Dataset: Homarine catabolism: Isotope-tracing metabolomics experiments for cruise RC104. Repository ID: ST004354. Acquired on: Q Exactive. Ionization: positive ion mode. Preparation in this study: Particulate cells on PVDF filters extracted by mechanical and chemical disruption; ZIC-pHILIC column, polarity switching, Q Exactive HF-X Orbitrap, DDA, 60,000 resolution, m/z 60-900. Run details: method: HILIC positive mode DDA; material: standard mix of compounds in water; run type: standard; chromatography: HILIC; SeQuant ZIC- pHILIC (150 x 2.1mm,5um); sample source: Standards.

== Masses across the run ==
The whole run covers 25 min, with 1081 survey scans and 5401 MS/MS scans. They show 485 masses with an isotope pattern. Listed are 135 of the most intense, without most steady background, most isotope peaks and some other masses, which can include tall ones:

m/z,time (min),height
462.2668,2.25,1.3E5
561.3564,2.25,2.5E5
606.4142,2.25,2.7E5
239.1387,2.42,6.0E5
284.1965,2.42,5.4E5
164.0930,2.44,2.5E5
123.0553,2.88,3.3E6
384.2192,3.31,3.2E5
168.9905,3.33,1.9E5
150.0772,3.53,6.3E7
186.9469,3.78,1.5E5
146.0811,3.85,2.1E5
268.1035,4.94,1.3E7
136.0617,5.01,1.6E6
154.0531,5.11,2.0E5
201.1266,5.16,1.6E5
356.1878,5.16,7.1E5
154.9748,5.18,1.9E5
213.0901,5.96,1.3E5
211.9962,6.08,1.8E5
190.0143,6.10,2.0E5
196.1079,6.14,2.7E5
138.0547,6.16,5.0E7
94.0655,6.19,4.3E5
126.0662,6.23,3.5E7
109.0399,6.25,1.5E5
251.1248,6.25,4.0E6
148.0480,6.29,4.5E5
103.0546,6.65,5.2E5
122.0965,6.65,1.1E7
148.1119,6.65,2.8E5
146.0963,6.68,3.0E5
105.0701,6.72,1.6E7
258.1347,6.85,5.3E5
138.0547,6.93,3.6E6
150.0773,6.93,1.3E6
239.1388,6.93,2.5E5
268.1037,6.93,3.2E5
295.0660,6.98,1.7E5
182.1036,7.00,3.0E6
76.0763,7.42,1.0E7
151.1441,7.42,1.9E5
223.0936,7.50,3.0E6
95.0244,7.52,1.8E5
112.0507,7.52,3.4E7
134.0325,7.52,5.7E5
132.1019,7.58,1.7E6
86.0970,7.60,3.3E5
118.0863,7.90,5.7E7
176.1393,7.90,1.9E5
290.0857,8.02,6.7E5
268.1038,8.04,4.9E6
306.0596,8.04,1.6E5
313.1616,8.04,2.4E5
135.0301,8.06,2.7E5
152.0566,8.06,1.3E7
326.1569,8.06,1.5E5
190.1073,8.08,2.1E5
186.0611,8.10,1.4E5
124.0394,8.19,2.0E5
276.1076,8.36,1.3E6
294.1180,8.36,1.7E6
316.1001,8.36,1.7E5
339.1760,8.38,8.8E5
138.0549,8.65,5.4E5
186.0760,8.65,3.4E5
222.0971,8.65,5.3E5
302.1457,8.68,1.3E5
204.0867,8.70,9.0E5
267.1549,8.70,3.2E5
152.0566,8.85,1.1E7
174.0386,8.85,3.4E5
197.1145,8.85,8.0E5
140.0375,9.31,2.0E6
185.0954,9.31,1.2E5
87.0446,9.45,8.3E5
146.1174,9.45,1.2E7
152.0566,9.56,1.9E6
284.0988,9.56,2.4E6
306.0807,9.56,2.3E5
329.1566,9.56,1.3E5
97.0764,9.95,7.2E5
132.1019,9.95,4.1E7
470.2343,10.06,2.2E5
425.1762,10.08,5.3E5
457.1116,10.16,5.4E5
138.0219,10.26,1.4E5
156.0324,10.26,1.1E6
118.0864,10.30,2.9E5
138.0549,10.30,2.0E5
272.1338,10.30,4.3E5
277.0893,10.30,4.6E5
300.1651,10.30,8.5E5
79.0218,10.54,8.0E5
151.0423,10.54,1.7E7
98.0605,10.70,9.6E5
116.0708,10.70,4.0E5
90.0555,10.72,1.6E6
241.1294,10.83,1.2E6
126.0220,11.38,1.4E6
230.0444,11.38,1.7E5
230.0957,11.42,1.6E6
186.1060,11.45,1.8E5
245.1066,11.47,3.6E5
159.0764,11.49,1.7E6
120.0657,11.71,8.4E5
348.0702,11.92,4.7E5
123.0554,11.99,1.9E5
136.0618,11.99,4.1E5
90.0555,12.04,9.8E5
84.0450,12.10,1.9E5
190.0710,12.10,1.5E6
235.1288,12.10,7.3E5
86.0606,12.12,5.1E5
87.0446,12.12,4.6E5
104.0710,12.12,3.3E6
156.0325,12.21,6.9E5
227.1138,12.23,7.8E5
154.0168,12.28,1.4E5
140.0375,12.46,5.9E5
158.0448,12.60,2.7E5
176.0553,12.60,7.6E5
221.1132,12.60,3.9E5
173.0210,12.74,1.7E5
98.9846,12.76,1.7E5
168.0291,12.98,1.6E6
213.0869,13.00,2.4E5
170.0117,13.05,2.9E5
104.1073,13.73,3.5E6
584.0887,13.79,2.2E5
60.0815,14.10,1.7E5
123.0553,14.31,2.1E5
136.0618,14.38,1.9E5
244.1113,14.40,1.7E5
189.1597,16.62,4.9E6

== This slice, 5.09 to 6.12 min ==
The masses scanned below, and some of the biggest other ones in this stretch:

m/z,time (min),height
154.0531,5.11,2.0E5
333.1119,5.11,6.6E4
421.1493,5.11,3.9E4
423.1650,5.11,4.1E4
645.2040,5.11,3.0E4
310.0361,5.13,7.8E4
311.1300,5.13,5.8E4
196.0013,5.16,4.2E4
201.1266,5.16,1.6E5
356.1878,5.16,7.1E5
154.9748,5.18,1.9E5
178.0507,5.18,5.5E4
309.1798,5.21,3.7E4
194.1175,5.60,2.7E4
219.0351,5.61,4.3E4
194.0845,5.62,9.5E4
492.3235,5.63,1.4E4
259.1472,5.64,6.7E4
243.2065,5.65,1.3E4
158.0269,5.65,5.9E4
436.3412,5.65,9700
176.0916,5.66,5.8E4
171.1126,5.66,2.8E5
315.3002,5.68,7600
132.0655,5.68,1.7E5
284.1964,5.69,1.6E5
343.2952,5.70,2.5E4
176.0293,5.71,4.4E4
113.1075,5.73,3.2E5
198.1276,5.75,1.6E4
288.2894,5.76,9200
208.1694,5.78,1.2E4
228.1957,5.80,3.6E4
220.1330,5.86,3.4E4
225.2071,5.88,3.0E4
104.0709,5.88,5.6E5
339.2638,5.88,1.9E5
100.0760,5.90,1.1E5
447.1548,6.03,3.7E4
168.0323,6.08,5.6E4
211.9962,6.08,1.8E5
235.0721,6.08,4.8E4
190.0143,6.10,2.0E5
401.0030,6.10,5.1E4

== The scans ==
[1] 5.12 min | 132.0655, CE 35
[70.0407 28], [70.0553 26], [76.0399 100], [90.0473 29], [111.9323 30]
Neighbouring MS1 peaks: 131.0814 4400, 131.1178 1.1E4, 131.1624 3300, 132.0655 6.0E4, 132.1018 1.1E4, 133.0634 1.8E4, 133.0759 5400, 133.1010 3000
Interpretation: Likely formula C5H9NO3 ([M+H]+, ion C5H10NO3+). Confidence 0.70.
Peak formulas, by exact mass:
- 76.0399 C2H6NO2+ (loss of C3H4O)

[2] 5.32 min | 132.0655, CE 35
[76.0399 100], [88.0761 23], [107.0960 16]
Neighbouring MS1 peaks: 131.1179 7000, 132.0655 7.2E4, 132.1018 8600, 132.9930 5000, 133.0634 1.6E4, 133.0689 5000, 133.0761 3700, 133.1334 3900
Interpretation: Likely formula C5H9NO3 ([M+H]+, ion C5H10NO3+). Confidence 0.73.
Peak formulas, by exact mass:
- 88.0761 C4H10NO+ (loss of CO2)
- 76.0399 C2H6NO2+ (loss of C3H4O)

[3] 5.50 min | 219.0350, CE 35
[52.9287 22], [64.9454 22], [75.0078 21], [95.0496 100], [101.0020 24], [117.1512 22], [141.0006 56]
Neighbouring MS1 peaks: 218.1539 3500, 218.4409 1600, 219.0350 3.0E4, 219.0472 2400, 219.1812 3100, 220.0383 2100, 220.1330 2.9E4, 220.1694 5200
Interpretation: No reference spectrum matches. Formula: undetermined.

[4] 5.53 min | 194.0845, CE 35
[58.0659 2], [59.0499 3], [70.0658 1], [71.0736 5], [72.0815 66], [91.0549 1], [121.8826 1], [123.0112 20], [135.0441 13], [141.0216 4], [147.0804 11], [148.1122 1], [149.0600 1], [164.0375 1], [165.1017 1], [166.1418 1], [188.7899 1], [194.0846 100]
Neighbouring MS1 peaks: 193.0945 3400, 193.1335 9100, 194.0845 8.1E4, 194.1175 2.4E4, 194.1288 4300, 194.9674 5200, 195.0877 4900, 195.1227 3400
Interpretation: Ion formula probably C7H16NO3S+. Confidence 0.77.
Peak formulas, by exact mass:
- 194.0846 C7H16NO3S+ precursor
- 123.0112 C3H7O3S+ (loss of C4H9N)
- 72.0815 C4H10N+ (loss of C3H6O3S)
- 59.0499 C3H7O+ (loss of C4H9NO2S)

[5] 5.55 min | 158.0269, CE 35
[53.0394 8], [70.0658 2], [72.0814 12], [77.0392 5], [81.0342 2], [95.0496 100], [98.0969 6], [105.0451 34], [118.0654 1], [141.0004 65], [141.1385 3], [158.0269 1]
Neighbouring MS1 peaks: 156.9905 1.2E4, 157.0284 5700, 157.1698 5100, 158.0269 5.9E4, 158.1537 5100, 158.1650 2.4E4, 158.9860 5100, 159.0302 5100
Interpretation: The ion is C6H8NO2S+. Confidence 1.00. Class: Benzene and substituted derivatives.
Peak formulas, by exact mass:
- 158.0269 C6H8NO2S+ precursor
- 141.0004 C6H5O2S+ (loss of NH3)
- 95.0496 C6H7O+ (loss of HNOS)
- 77.0392 C6H5+ (loss of H3NO2S)
- 53.0394 C4H5+ (loss of C2H3NO2S)

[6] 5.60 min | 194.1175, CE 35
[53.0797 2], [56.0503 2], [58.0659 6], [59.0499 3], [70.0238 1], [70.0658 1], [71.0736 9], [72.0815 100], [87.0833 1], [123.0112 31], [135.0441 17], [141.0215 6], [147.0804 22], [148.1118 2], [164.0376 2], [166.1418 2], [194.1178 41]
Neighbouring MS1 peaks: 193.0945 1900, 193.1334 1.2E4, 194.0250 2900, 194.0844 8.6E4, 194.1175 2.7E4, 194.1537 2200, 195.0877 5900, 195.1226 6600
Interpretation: The ion is C11H16NO2+. Confidence 1.00.
Peak formulas, by exact mass:
- 194.1178 C11H16NO2+ precursor
- 147.0804 C10H11O+ (loss of CH5NO)
- 135.0441 C8H7O2+ (loss of C3H9N)
- 72.0815 C4H10N+ (loss of C7H6O2)
- 58.0659 C3H8N+ (loss of C8H8O2)

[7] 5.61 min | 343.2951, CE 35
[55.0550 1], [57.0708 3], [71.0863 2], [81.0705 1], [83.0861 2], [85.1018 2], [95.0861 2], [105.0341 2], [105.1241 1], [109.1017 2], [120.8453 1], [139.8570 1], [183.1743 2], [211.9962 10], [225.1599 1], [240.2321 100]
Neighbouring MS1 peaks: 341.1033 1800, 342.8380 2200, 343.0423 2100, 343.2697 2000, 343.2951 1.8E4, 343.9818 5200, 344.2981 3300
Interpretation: Lauramidopropyl betaine, C19H38N2O3, [M+H]+, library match (level 2). SMILES CCCCCCCCCCCC(=O)NCCC[N+](C)(C)CC(=O)[O-] Chain, branch and double-bond positions are not determined.
Peak formulas, by exact mass:
- 240.2321 C15H30NO+ (loss of C4H9NO2)
- 183.1743 C12H23O+ (loss of C7H16N2O2)
- 109.1017 C8H13+
- 95.0861 C7H11+
- 85.1018 C6H13+
- 83.0861 C6H11+
- 81.0705 C6H9+
- 71.0863 C5H11+
- 57.0708 C4H9+

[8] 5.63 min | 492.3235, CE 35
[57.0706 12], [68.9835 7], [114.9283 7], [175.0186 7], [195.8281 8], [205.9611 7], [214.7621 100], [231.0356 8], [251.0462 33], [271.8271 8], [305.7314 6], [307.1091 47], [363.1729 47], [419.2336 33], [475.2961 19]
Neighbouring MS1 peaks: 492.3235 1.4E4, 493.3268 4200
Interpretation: The ion is C28H47NO4P+. A better scan would help confirm this.

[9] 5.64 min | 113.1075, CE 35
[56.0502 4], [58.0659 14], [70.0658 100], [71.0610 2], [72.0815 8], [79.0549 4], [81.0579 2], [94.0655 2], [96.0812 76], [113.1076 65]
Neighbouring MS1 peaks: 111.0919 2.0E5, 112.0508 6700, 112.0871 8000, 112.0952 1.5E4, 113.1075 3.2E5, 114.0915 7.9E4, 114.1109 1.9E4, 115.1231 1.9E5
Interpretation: Likely formula C6H12N2 ([M+H]+, ion C6H13N2+). Confidence 0.96.
Peak formulas, by exact mass:
- 113.1076 C6H13N2+ precursor
- 96.0812 C6H10N+ (loss of NH3)
- 72.0815 C4H10N+ (loss of C2H3N)
- 70.0658 C4H8N+ (loss of C2H5N)
- 58.0659 C3H8N+ (loss of C3H5N)
- 56.0502 C3H6N+ (loss of C3H7N)

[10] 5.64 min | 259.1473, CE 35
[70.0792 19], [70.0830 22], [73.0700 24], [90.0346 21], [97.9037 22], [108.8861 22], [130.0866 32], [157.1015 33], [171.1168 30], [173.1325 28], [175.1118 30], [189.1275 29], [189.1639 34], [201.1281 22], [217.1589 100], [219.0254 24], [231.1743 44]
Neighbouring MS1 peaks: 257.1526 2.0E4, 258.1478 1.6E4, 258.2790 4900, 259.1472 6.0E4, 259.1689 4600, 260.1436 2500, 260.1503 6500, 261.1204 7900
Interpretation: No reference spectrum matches. Formula: undetermined. By mass alone: 171.1168 C13H15+, 157.1015 C12H13+, 130.0866 C6H12NO2+.

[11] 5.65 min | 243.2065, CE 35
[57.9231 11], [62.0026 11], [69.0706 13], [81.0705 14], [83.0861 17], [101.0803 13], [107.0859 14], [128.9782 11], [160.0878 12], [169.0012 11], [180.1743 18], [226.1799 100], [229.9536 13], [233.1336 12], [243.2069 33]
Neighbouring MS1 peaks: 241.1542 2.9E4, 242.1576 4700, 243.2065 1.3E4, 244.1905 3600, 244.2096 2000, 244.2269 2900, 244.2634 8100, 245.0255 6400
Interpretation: Ion formula probably C13H27N2O2+. Confidence 0.87.
Peak formulas, by exact mass:
- 243.2069 C13H27N2O2+ precursor
- 226.1799 C13H24NO2+ (loss of NH3)
- 180.1743 C12H22N+ (loss of CH5NO2)
- 107.0859 C8H11+
- 83.0861 C6H11+ (loss of C7H16N2O2)
- 81.0705 C6H9+ (loss of C7H18N2O2)
- 69.0706 C5H9+ (loss of C8H18N2O2)
- 62.0026 C4N+

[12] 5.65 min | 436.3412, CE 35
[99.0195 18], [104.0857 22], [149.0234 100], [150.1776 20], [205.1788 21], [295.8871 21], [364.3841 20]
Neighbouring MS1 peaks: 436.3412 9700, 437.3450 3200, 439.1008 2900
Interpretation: Ion formula probably C26H46NO4+. A better scan would help confirm this.

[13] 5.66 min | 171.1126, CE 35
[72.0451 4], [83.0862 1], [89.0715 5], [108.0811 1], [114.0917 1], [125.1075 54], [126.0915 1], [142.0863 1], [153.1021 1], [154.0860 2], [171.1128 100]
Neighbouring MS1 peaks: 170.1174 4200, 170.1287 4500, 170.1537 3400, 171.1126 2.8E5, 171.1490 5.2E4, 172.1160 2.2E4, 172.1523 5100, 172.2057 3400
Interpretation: The ion is C8H15N2O2+. Confidence 0.99.
Peak formulas, by exact mass:
- 171.1128 C8H15N2O2+ precursor
- 154.0860 C8H12NO2+ (loss of NH3)
- 125.1075 C7H13N2+ (loss of CH2O2)
- 89.0715 C3H9N2O+ (loss of C5H6O)
- 72.0451 C3H6NO+ (loss of C5H9NO)

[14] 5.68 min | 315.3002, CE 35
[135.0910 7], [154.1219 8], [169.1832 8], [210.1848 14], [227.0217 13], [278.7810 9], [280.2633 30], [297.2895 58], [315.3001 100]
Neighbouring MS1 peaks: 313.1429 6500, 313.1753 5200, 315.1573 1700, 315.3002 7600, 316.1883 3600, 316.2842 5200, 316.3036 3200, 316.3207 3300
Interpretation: The ion is C18H39N2O2+.

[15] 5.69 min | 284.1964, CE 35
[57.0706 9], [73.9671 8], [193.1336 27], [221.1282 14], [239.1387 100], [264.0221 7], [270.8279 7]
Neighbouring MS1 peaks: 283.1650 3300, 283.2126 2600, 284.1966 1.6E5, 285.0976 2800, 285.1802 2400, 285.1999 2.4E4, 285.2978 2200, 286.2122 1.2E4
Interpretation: Ion formula probably C14H26N3O3+. Confidence 0.86.
Peak formulas, by exact mass:
- 239.1387 C12H19N2O3+ (loss of C2H7N)
- 221.1282 C12H17N2O2+
- 193.1336 C11H17N2O+ (loss of C3H9NO2)
- 57.0706 C4H9+

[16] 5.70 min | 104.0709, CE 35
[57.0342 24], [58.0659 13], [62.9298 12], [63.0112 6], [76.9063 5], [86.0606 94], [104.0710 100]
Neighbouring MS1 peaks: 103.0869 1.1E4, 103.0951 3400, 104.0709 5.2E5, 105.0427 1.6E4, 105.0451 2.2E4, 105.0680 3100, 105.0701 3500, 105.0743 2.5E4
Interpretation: Likely 3-aminoisobutanoic acid, CC(CN)C(=O)O (C4H9NO2, [M+H]+). Confidence 0.79.
Peak formulas, by exact mass:
- 104.0710 C4H10NO2+ precursor
- 86.0606 C4H8NO+ (loss of H2O)
- 58.0659 C3H8N+ (loss of CH2O2)
- 57.0342 C3H5O+ (loss of CH5NO)
Possible structures for C4H9NO2 [M+H]+ (probability):
- 3-aminoisobutanoic acid, CC(CN)C(=O)O (79%)
- other (21%)

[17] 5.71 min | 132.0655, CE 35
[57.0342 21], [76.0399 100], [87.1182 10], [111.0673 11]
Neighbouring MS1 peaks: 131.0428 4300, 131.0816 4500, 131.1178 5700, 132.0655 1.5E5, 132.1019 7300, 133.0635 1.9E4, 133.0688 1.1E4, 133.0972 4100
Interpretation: The ion is C5H10NO3+. Confidence 0.99.
Peak formulas, by exact mass:
- 76.0399 C2H6NO2+ (loss of C3H4O)
- 57.0342 C3H5O+ (loss of C2H5NO2)

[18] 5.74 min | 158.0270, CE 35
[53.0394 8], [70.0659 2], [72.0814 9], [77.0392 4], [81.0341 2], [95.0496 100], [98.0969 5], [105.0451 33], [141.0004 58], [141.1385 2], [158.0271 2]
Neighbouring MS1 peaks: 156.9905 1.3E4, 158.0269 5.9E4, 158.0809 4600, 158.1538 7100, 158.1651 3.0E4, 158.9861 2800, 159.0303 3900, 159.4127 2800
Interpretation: The ion is C6H8NO2S+. Confidence 1.00. Class: Benzene and substituted derivatives.
Peak formulas, by exact mass:
- 158.0271 C6H8NO2S+ precursor
- 141.0004 C6H5O2S+ (loss of NH3)
- 95.0496 C6H7O+ (loss of HNOS)
- 77.0392 C6H5+ (loss of H3NO2S)
- 53.0394 C4H5+ (loss of C2H3NO2S)

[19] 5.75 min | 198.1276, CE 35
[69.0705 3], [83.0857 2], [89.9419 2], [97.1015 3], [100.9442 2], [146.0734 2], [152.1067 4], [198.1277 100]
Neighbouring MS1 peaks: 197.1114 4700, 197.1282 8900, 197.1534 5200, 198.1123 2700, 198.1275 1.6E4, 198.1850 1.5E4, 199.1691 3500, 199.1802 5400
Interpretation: Ion formula probably C14H16N+. The spectrum may be mixed.

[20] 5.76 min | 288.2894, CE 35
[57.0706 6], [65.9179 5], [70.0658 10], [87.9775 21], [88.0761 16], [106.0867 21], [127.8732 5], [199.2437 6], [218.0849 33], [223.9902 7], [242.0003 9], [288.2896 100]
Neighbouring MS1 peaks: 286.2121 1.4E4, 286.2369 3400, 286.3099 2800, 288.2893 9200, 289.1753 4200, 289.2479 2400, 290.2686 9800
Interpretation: Ion formula probably C17H38NO2+.

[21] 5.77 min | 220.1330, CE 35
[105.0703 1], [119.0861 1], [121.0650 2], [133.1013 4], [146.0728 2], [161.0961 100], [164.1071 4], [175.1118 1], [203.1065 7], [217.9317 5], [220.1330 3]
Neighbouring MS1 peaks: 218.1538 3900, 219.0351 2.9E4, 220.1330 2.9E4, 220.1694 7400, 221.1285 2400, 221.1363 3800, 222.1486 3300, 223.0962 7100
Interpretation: The ion is C13H18NO2+. Confidence 0.98.
Peak formulas, by exact mass:
- 220.1330 C13H18NO2+ precursor
- 203.1065 C13H15O2+ (loss of NH3)
- 164.1071 C10H14NO+ (loss of C3H4O)
- 161.0961 C11H13O+ (loss of C2H5NO)
- 133.1013 C10H13+ (loss of C3H5NO2)

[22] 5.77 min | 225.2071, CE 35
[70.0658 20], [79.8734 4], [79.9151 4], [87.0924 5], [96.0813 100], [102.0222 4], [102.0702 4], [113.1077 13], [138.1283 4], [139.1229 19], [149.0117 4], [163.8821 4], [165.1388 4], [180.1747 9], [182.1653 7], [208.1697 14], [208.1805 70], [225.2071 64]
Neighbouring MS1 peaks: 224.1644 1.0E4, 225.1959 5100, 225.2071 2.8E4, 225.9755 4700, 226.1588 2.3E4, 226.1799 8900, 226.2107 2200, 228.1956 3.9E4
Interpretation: Likely formula C12H24N4 ([M+H]+, ion C12H25N4+). Confidence 0.92.
Peak formulas, by exact mass:
- 225.2071 C12H25N4+ precursor
- 208.1805 C12H22N3+ (loss of NH3)
- 182.1653 C10H20N3+ (loss of C2H5N)
- 165.1388 C10H17N2+ (loss of C2H8N2)
- 139.1229 C8H15N2+ (loss of C4H10N2)
- 138.1283 C9H16N+ (loss of C3H9N3)
- 113.1077 C6H13N2+ (loss of C6H12N2)
- 96.0813 C6H10N+ (loss of C6H15N3)
- 87.0924 C4H11N2+ (loss of C8H14N2)
- 70.0658 C4H8N+ (loss of C8H17N3)
Possible structures for C12H24N4 [M+H]+ (probability):
- CC1CC2NC(C)NC3NC(C)CC(N1)C23 (14%)
- 5,12-dimethyl-1,4,8,11-tetrazacyclotetradeca-4,11-diene, CC1=NCCNCCC(C)=NCCNCC1 (10%)
- CC1CC2NC(C)CC3NC(C)CC(N1)N32 (4%)
- other (72%)

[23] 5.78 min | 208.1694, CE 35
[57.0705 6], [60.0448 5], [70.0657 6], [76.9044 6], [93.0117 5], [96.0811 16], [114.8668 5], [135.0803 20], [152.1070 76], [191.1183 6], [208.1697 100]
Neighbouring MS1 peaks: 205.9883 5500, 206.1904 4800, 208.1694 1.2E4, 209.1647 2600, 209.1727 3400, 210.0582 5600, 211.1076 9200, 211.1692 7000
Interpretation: The ion is C13H22NO+. Confidence 0.98.
Peak formulas, by exact mass:
- 208.1697 C13H22NO+ precursor
- 152.1070 C9H14NO+ (loss of C4H8)
- 135.0803 C9H11O+ (loss of C4H11N)
- 96.0811 C6H10N+ (loss of C7H12O)
- 70.0657 C4H8N+ (loss of C9H14O)
- 60.0448 C2H6NO+ (loss of C11H16)
- 57.0705 C4H9+ (loss of C9H13NO)
Possible structures for C13H21NO [M+H]+ (probability):
- 4-[2-(tert-butylamino)ethyl]-2-methylphenol, Cc1cc(CCNC(C)(C)C)ccc1O (11%)
- 4-[3-(tert-butylamino)propyl]phenol, CC(C)(C)NCCCc1ccc(O)cc1 (6%)
- other (83%)

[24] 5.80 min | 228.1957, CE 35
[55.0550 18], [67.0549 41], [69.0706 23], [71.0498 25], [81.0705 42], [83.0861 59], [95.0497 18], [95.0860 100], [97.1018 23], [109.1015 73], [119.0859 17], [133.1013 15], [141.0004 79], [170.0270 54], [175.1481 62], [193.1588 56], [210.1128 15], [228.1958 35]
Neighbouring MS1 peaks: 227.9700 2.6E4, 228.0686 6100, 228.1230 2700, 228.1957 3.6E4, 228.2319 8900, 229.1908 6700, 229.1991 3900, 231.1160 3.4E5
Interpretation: The ion is C13H26NO2+. Confidence 1.00.
Peak formulas, by exact mass:
- 228.1958 C13H26NO2+ precursor
- 193.1588 C13H21O+ (loss of H2O + NH3)
- 175.1481 C13H19+ (loss of 2 H2O + NH3)
- 133.1013 C10H13+
- 119.0859 C9H11+
- 109.1015 C8H13+ (loss of C5H13NO2)
- 97.1018 C7H13+ (loss of C6H13NO2)
- 95.0860 C7H11+ (loss of C6H15NO2)
- 95.0497 C6H7O+
- 83.0861 C6H11+ (loss of C7H15NO2)
- 81.0705 C6H9+ (loss of C7H17NO2)
- 71.0498 C4H7O+ (loss of C9H19NO)
- 69.0706 C5H9+ (loss of C8H17NO2)
- 67.0549 C5H7+ (loss of C8H19NO2)
- 55.0550 C4H7+ (loss of C9H19NO2)

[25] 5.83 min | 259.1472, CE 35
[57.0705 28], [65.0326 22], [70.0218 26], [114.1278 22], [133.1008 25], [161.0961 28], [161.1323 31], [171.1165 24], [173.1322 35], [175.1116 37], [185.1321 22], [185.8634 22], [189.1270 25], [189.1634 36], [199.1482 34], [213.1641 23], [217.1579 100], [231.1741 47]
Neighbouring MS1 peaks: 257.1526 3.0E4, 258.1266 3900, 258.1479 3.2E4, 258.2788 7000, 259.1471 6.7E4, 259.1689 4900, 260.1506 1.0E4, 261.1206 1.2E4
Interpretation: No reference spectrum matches. Formula: undetermined. By mass alone: 114.1278 C7H16N+, 57.0705 C4H9+.

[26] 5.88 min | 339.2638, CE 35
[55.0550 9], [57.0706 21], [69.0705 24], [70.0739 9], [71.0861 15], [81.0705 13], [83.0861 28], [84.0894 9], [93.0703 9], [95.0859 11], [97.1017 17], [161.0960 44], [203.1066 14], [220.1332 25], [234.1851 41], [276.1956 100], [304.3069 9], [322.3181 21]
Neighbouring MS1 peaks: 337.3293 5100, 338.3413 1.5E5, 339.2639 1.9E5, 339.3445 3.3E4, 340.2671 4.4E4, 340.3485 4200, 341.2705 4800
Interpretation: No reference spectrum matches. Formula: undetermined. By mass alone: 161.0960 C11H13O+, 97.1017 C7H13+, 95.0859 C7H11+, 93.0703 C7H9+, 83.0861 C6H11+, 81.0705 C6H9+, 71.0861 C5H11+.

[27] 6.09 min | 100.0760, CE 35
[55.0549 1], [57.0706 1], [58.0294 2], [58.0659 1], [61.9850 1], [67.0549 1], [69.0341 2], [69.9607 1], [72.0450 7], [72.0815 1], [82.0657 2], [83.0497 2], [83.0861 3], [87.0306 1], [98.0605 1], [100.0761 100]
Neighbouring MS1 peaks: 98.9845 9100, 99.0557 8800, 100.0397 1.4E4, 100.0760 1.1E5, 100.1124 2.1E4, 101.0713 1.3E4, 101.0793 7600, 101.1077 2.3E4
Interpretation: Likely formula C5H9NO ([M+H]+, ion C5H10NO+). Confidence 0.87.
Peak formulas, by exact mass:
- 100.0761 C5H10NO+ precursor
- 83.0497 C5H7O+ (loss of NH3)
- 82.0657 C5H8N+ (loss of H2O)
- 72.0815 C4H10N+ (loss of CO)
- 72.0450 C3H6NO+ (loss of C2H4)
- 69.0341 C4H5O+ (loss of CH5N)
- 58.0659 C3H8N+ (loss of C2H2O)
- 58.0294 C2H4NO+ (loss of C3H6)
- 57.0706 C4H9+ (loss of HNCO)
- 55.0549 C4H7+ (loss of CH3NO)
Possible structures for C5H9NO [M+H]+ (probability):
- Butyl isocyanate, CCCCN=C=O (16%)
- 4-ethylazetidin-2-one, CCC1CC(=O)N1 (7%)
- other (77%)

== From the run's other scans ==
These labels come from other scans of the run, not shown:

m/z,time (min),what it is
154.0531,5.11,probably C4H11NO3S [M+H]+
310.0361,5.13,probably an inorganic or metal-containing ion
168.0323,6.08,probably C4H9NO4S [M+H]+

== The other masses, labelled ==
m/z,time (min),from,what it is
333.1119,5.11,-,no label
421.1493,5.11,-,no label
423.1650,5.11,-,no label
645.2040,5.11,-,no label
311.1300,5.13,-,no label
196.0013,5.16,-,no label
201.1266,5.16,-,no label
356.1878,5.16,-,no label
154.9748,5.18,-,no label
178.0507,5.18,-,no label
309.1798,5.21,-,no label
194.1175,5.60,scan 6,C11H16NO2+
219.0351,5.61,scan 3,no label
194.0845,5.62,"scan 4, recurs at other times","tentatively C7H16NO3S+ (perhaps background, or a peak's tail)"
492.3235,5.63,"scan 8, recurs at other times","probably C28H47NO4P+ (perhaps background, or a peak's tail)"
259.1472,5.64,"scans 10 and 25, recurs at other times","no label (perhaps background, or a peak's tail)"
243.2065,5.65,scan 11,tentatively C13H27N2O2+
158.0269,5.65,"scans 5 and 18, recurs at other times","C6H8NO2S+ (perhaps background, or a peak's tail)"
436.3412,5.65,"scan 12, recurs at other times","tentatively C26H46NO4+ (perhaps background, or a peak's tail)"
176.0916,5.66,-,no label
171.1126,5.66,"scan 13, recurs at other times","C8H15N2O2+ (perhaps background, or a peak's tail)"
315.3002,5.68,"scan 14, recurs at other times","probably C18H39N2O2+ (perhaps background, or a peak's tail)"
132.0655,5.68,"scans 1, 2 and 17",probably C5H9NO3 [M+H]+
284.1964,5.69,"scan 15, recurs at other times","tentatively C14H26N3O3+ (perhaps background, or a peak's tail)"
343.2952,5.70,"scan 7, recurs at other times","putatively Lauramidopropyl betaine or an isomer, C19H38N2O3 [M+H]+, usually a lab contaminant (perhaps background, or a peak's tail)"
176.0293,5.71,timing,probably [M+2Na-H]+ of the molecule that gives 132.0655 (C5H9NO3)
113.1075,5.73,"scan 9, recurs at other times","probably C6H12N2 [M+H]+ (perhaps background, or a peak's tail)"
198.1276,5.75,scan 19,tentatively C14H16N+ (the spectrum may be mixed)
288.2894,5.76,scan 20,tentatively C17H38NO2+
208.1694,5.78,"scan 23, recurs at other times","C13H22NO+ (perhaps background, or a peak's tail)"
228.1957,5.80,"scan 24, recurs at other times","C13H26NO2+ (perhaps background, or a peak's tail)"
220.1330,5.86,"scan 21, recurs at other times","C13H18NO2+ (perhaps background, or a peak's tail)"
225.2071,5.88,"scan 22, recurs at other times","probably C12H24N4 [M+H]+ (perhaps background, or a peak's tail)"
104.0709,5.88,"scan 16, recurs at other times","likely 3-aminoisobutanoic acid, C4H9NO2 [M+H]+ (perhaps background, or a peak's tail)"
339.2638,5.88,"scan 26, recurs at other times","no label (perhaps background, or a peak's tail)"
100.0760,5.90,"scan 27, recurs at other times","probably C5H9NO [M+H]+ (perhaps background, or a peak's tail)"
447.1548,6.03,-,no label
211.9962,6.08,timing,probably [M+2Na-H]+ of the molecule that gives 168.0323 (C4H9NO4S)
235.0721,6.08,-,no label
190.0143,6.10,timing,probably [M+Na]+ of the molecule that gives 168.0323 (C4H9NO4S)
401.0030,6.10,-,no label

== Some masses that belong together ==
- At 5.68 min, 2 masses probably come from one molecule, C5H9NO3: 132.0655 [M+H]+ and 176.0293 [M+2Na-H]+.
- At 6.08 min, 3 masses probably come from one molecule, C4H9NO4S: 168.0323 [M+H]+, 190.0143 [M+Na]+ and 211.9962 [M+2Na-H]+.